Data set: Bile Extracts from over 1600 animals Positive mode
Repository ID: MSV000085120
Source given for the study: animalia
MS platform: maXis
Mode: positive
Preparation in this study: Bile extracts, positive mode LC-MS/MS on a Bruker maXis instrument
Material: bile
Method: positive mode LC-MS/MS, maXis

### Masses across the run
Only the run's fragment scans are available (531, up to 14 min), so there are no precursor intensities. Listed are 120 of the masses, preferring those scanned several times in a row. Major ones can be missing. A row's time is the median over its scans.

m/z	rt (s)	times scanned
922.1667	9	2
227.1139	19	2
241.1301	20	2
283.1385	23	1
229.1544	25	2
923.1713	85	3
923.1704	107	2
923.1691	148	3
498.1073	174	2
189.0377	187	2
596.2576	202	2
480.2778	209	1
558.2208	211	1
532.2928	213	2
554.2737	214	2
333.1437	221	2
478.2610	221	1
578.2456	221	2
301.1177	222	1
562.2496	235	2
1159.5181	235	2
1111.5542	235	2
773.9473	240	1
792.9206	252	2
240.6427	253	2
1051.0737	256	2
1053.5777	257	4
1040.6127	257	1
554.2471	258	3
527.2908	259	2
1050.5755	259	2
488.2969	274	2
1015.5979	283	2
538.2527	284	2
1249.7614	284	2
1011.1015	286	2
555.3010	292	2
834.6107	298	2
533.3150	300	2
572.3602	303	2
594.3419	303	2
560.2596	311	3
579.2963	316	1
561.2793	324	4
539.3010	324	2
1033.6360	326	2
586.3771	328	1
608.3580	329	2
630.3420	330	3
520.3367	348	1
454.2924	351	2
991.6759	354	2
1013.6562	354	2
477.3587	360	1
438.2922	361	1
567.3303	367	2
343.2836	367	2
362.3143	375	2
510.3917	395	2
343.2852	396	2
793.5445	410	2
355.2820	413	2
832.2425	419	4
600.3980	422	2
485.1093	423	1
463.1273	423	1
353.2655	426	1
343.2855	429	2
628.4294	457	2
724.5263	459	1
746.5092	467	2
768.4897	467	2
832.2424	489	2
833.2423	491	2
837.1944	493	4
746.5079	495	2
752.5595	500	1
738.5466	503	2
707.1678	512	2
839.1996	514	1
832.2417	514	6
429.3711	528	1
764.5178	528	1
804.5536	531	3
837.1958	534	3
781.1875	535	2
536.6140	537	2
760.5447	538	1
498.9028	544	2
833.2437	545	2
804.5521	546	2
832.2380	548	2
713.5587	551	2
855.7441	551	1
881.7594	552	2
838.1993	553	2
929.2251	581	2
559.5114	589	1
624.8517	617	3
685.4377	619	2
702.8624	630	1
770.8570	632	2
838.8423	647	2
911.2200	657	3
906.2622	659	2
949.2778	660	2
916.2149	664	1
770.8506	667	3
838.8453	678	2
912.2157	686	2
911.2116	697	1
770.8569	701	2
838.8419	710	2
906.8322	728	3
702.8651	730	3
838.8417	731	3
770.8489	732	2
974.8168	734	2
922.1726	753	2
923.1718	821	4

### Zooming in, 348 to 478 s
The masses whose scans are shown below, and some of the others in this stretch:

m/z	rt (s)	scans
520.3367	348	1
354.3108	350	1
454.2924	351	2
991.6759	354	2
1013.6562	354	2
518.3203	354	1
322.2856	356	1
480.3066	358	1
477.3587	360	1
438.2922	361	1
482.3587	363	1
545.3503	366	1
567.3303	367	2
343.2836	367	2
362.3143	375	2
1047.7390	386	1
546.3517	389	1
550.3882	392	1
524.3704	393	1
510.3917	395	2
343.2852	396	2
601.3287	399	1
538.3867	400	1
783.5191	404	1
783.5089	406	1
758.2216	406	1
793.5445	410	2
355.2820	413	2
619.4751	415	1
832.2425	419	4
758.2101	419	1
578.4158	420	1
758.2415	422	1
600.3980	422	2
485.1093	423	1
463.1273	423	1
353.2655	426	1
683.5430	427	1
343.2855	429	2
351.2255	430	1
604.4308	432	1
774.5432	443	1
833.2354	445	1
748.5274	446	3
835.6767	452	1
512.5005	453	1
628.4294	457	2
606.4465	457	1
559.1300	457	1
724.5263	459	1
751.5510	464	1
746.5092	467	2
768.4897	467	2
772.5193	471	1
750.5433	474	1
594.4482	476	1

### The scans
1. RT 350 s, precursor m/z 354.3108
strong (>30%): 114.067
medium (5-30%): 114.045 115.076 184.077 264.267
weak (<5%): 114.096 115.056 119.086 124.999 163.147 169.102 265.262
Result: Best ion formula, uncertain: C23H41NNa+. Another ion of the same compound would help confirm this. Some main peaks are unassigned, so the spectrum may be mixed.

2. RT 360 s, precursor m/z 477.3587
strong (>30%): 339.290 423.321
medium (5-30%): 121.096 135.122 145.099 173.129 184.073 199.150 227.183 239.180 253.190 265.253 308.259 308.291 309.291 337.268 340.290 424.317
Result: Ion formula C29H49O5+; adduct and structure open. This scan alone may not settle the call. Confidence 0.93.
Peaks:
199.150: C15H19+
239.180: C18H23+
265.253: C18H33O+
339.290: C21H39O3+
423.321: C29H43O2+

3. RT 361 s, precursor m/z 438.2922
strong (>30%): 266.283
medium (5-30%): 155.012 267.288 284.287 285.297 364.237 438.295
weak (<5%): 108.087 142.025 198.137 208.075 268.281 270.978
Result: A weak lead: LPE O-16:1, C21H44NO6P, [M+H]+. This scan alone may not settle the call. Confidence 0.56.
Peaks:
142.025: C2H9NO4P+
266.283: C18H36N+
438.295: precursor

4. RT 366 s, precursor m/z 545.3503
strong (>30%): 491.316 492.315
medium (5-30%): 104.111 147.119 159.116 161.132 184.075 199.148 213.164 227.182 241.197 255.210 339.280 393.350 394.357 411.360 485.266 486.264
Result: Best ion formula, uncertain: C29H53O7S+. Confidence 0.69. Likely class: Steroids and steroid derivatives. Another ion of the same compound would help confirm this.
Peaks:
147.119: C8H19S+
159.116: C12H15+
161.132: C12H17+
199.148: C15H19+
213.164: C16H21+
255.210: C19H27+
491.316: C29H47O4S+

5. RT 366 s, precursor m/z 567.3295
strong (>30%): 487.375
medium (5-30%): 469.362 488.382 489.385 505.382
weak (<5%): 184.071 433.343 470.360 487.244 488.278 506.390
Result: Best ion formula, uncertain: C29H52NaO7S+. Confidence 0.70.
Peaks:
469.362: C29H50NaO3+
487.375: C29H52NaO4+

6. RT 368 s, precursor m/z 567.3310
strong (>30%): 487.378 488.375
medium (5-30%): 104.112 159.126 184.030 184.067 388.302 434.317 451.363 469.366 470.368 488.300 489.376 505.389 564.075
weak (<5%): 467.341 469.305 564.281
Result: Best ion formula, uncertain: C29H52NaO7S+. Confidence 0.70.
Peaks:
469.366: C29H50NaO3+
487.378: C29H52NaO4+

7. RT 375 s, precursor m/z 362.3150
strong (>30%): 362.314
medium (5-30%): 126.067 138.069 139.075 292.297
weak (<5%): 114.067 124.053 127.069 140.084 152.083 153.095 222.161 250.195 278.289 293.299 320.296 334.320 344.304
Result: Best ion formula, uncertain: C20H41N3NaO+. Another ion of the same compound would help confirm this.

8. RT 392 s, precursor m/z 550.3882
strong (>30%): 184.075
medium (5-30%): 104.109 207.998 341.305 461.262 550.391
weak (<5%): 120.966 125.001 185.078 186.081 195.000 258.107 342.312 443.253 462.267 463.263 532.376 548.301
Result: [M+H]+ of LPC 20:1, C28H56NO7P. Confidence 0.97.
Peaks:
104.109: C5H14NO+
125.001: C2H6O4P+
341.305: C21H41O3+
550.391: precursor

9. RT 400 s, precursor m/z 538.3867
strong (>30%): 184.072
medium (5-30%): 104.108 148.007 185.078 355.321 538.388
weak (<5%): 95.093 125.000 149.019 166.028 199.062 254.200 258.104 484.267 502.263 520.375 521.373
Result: [M+H]+ of LPC 19:0, C27H56NO7P (rule-based lipid annotation). The spectrum gives chain length, not branching or attachment site.
Peaks:
104.108: C5H14NO+
184.072: C5H15NO4P+
355.321: C22H43O3+
538.388: precursor

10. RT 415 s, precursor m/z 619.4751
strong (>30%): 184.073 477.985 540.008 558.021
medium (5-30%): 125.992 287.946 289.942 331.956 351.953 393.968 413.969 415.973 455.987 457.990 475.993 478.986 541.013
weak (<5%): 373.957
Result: Ion formula C33H68N2O6P+; adduct and structure open. Some main peaks are unassigned, so the spectrum may be mixed.

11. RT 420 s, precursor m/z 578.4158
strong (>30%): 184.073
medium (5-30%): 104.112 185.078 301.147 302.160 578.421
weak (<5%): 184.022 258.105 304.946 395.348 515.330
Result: Likely the lipid LPC 22:1 (C30H60NO7P, [M+H]+). Confidence 0.90.
Peaks:
184.073: C5H15NO4P+
578.421: precursor

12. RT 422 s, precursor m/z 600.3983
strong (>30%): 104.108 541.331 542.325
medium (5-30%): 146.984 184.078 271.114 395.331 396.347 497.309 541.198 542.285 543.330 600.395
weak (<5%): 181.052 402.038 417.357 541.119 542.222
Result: Elutes with scan 11, and together they fit one molecule, C30H60NO7P, as [M+H]+ there and [M+Na]+ here. The ion is then C30H60NNaO7P+.
Peaks:
104.108: C5H14NO+
146.984: C4H4O4P+
184.078: C12H10NO+
541.331: C27H51NaO7P+
542.325: C26H50NNaO7P+
600.395: precursor

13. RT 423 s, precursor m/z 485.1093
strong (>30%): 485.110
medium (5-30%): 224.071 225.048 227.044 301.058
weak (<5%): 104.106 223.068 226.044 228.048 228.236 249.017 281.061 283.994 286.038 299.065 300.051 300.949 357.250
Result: Ion formula C23H21F3N2NaO3S+; adduct and structure open. Another ion of the same compound would help confirm this. Confidence 0.90.
Peaks:
104.106: C5H14NO+
485.110: precursor

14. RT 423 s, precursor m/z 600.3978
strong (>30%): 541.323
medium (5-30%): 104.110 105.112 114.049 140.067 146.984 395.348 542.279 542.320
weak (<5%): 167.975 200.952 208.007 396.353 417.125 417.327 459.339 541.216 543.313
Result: Comes out with scan 11, and the two masses fit one molecule, C30H60NO7P, as [M+H]+ there and [M+Na]+ here. A weak lead: LPC 22:1, C30H60NO7P, [M+Na]+. Confidence 0.54.
Peaks:
140.067: C5H11NNaO2+
541.323: C27H51NaO7P+
542.320: C26H50NNaO7P+

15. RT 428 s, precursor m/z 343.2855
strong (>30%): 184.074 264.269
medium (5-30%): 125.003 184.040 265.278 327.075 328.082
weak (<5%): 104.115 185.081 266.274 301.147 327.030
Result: Candidate ion formulas, none certain: C21H35N4+ 0.12.

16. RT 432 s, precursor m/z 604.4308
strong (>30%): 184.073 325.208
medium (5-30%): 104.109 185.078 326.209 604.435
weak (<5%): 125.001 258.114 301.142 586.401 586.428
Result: C32H63NO7P+; most likely C32H62NO7P as [M+H]+. No structure assigned. Confidence 0.79.
Peaks:
184.073: C5H15NO4P+
604.435: precursor

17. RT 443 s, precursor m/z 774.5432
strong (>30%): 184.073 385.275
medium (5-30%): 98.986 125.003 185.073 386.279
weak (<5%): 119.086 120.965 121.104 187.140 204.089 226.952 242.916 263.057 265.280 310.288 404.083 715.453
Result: Ion formula C45H77NO7P+; adduct and structure open. Confidence 0.99.
Peaks:
98.986: H4O4P+
119.086: C9H11+
184.073: C5H15NO4P+

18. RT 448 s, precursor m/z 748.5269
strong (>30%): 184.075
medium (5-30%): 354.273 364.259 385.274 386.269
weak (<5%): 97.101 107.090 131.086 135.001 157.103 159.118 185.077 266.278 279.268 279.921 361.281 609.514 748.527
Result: Best ion formula, uncertain: C43H75NO7P+. Confidence 0.80.
Peaks:
97.101: C7H13+
279.268: C19H35O+
354.273: C17H41NO4P+
364.259: C18H39NO4P+
748.527: precursor

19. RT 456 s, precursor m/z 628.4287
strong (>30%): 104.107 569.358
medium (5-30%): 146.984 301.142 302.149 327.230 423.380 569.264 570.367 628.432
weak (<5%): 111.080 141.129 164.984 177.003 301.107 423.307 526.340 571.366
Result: Likely the lipid LPC 24:1 (C32H64NO7P, [M+Na]+). Confidence 0.88.
Peaks:
104.107: C5H14NO+
146.984: C4H4O4P+
569.358: C29H55NaO7P+
628.432: precursor

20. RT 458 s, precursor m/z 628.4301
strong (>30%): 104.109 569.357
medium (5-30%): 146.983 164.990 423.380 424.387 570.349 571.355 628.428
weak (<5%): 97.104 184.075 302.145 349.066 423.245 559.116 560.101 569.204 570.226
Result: [M+Na]+ of LPC 24:1, C32H64NO7P. Confidence 0.92.
Peaks:
104.109: C5H14NO+
569.357: C29H55NaO7P+
570.349: C28H54NNaO7P+
628.428: precursor

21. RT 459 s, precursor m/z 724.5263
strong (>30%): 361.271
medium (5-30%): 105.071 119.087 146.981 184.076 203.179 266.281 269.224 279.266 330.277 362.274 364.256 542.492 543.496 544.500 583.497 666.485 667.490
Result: Ion formula C41H75NO7P+; adduct and structure open. Confidence 0.98. Likely class: Glycerophospholipids.
Peaks:
105.071: C8H9+
119.087: C9H11+
184.076: C12H10NO+
203.179: C15H23+
269.224: C20H29+
279.266: C19H35O+
361.271: C23H37O3+
666.485: C38H69NO6P+

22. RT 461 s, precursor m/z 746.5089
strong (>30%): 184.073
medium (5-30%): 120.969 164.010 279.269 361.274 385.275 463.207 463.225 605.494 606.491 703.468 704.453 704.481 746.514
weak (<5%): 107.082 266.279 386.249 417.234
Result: Ion formula C41H74NNaO7P+; adduct and structure open. Another ion of the same compound would help confirm this. Confidence 0.92.
Peaks:
120.969: C2H2O4P+
417.234: C19H39NaO6P+
463.225: C23H37NaO6P+
703.468: C39H69NaO7P+
746.514: precursor

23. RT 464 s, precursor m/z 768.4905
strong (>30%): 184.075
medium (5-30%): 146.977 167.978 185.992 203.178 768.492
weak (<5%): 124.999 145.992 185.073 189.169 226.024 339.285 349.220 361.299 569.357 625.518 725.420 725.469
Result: Best ion formula, uncertain: C43H72NNaO7P+. Another ion of the same compound would help confirm this. Confidence 0.66.
Peaks:
185.992: C4H6NNaO4P+
768.492: precursor

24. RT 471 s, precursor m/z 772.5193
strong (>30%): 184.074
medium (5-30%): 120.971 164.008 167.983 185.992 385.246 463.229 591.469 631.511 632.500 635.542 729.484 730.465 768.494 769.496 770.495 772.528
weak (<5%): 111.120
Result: Best ion formula, uncertain: C43H76NNaO7P+. Another ion of the same compound would help confirm this. Confidence 0.82.
Peaks:
164.008: C2H8NNaO4P+
185.992: C4H6NNaO4P+
385.246: C19H39NaO4P+
463.229: C25H36O6P+
635.542: C41H72NaO3+
729.484: C41H71NaO7P+
772.528: precursor

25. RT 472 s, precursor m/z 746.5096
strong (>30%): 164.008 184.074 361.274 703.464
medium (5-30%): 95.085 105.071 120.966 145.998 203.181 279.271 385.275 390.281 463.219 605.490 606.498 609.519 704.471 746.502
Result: Best ion formula, uncertain: C41H74NNaO7P+. Confidence 0.59.
Peaks:
105.071: C8H9+
145.998: C2H6NNaO3P+
164.008: C2H8NNaO4P+
203.181: C15H23+
279.271: C19H35O+
463.219: C23H37NaO6P+
605.490: C39H66NaO3+
703.464: C39H69NaO7P+
704.471: C38H68NNaO7P+
746.502: precursor

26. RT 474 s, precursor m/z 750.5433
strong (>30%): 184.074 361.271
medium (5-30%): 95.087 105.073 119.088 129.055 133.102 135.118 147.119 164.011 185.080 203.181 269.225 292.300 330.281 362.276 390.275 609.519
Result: Ion formula C43H77NO7P+; adduct and structure open. Confidence 0.99.
Peaks:
95.087: C7H11+
129.055: C6H9O3+
133.102: C10H13+
135.118: C10H15+
164.011: C4H7NO4P+
203.181: C15H23+
269.225: C20H29+
292.300: C20H38N+
330.281: C22H36NO+
361.271: C23H37O3+
390.275: C20H41NO4P+

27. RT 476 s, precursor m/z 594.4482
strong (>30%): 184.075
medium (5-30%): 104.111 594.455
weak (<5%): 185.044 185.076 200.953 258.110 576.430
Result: [M+H]+ of LPC 23:0, C31H64NO7P. Confidence 0.91.
Peaks:
258.110: C8H21NO6P+
594.455: precursor

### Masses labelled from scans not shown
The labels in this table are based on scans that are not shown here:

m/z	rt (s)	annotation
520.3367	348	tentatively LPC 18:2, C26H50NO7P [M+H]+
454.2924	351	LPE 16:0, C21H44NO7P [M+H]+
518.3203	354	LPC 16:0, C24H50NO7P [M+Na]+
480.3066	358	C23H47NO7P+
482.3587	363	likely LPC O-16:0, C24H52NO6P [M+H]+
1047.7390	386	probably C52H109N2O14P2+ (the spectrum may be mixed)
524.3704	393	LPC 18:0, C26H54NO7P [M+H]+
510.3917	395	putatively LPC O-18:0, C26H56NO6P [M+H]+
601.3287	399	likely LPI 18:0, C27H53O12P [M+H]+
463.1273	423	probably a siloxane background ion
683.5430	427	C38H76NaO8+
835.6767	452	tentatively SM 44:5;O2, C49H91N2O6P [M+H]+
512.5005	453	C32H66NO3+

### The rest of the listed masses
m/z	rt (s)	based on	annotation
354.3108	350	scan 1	tentatively C23H41NNa+ (the spectrum may be mixed)
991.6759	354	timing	probably [2M+H]+ of the molecule that gives 518.3203 (LPC 16:0)
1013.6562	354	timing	probably [2M+Na]+ of the molecule that gives 518.3203 (LPC 16:0)
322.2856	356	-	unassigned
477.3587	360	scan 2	probably C29H49O5+
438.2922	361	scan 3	tentatively LPE O-16:1, C21H44NO6P [M+H]+
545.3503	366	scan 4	tentatively C29H53O7S+
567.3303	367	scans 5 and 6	tentatively C29H52NaO7S+
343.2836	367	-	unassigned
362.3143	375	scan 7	tentatively C20H41N3NaO+
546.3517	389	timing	probably [M+Na]+ of the molecule that gives 524.3704 (LPC 18:0)
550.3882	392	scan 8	LPC 20:1, C28H56NO7P [M+H]+
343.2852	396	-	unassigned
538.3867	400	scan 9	LPC 19:0, C27H56NO7P [M+H]+
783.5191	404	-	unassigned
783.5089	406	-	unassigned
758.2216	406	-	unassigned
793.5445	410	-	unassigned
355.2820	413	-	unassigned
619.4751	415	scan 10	probably C33H68N2O6P+ (the spectrum may be mixed)
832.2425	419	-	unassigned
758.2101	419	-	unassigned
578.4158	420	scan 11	likely LPC 22:1, C30H60NO7P [M+H]+
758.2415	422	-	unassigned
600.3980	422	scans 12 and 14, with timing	probably [M+Na]+ of the molecule that gives 578.4158 (likely LPC 22:1)
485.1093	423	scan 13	probably C23H21F3N2NaO3S+
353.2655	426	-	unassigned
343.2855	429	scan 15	unassigned
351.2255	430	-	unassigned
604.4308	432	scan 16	probably C32H62NO7P [M+H]+
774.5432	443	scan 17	C45H77NO7P+
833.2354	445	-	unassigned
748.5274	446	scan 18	tentatively C43H75NO7P+
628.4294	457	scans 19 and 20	likely LPC 24:1, C32H64NO7P [M+Na]+
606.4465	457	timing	probably [M+H]+ of the molecule that gives 628.4294 (likely LPC 24:1)
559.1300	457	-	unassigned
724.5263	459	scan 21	C41H75NO7P+
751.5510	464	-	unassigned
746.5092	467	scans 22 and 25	probably C41H74NNaO7P+
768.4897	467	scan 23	tentatively C43H72NNaO7P+
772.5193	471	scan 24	tentatively C43H76NNaO7P+
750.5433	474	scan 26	C43H77NO7P+
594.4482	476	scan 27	LPC 23:0, C31H64NO7P [M+H]+

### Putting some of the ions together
- At 354 s, 3 masses probably come from one molecule, LPC 16:0 (C24H50NO7P): 518.3203 [M+Na]+, 991.6759 [2M+H]+ and 1013.6562 [2M+Na]+.
- At 393 s, 2 masses probably come from one molecule, LPC 18:0 (C26H54NO7P): 524.3704 [M+H]+ and 546.3517 [M+Na]+.
- At 420 s, 2 masses probably come from one molecule, likely LPC 22:1 (C30H60NO7P): 578.4158 [M+H]+ and 600.3980 [M+Na]+.
- At 457 s, 2 masses probably come from one molecule, likely LPC 24:1 (C32H64NO7P): 628.4294 [M+Na]+ and 606.4465 [M+H]+.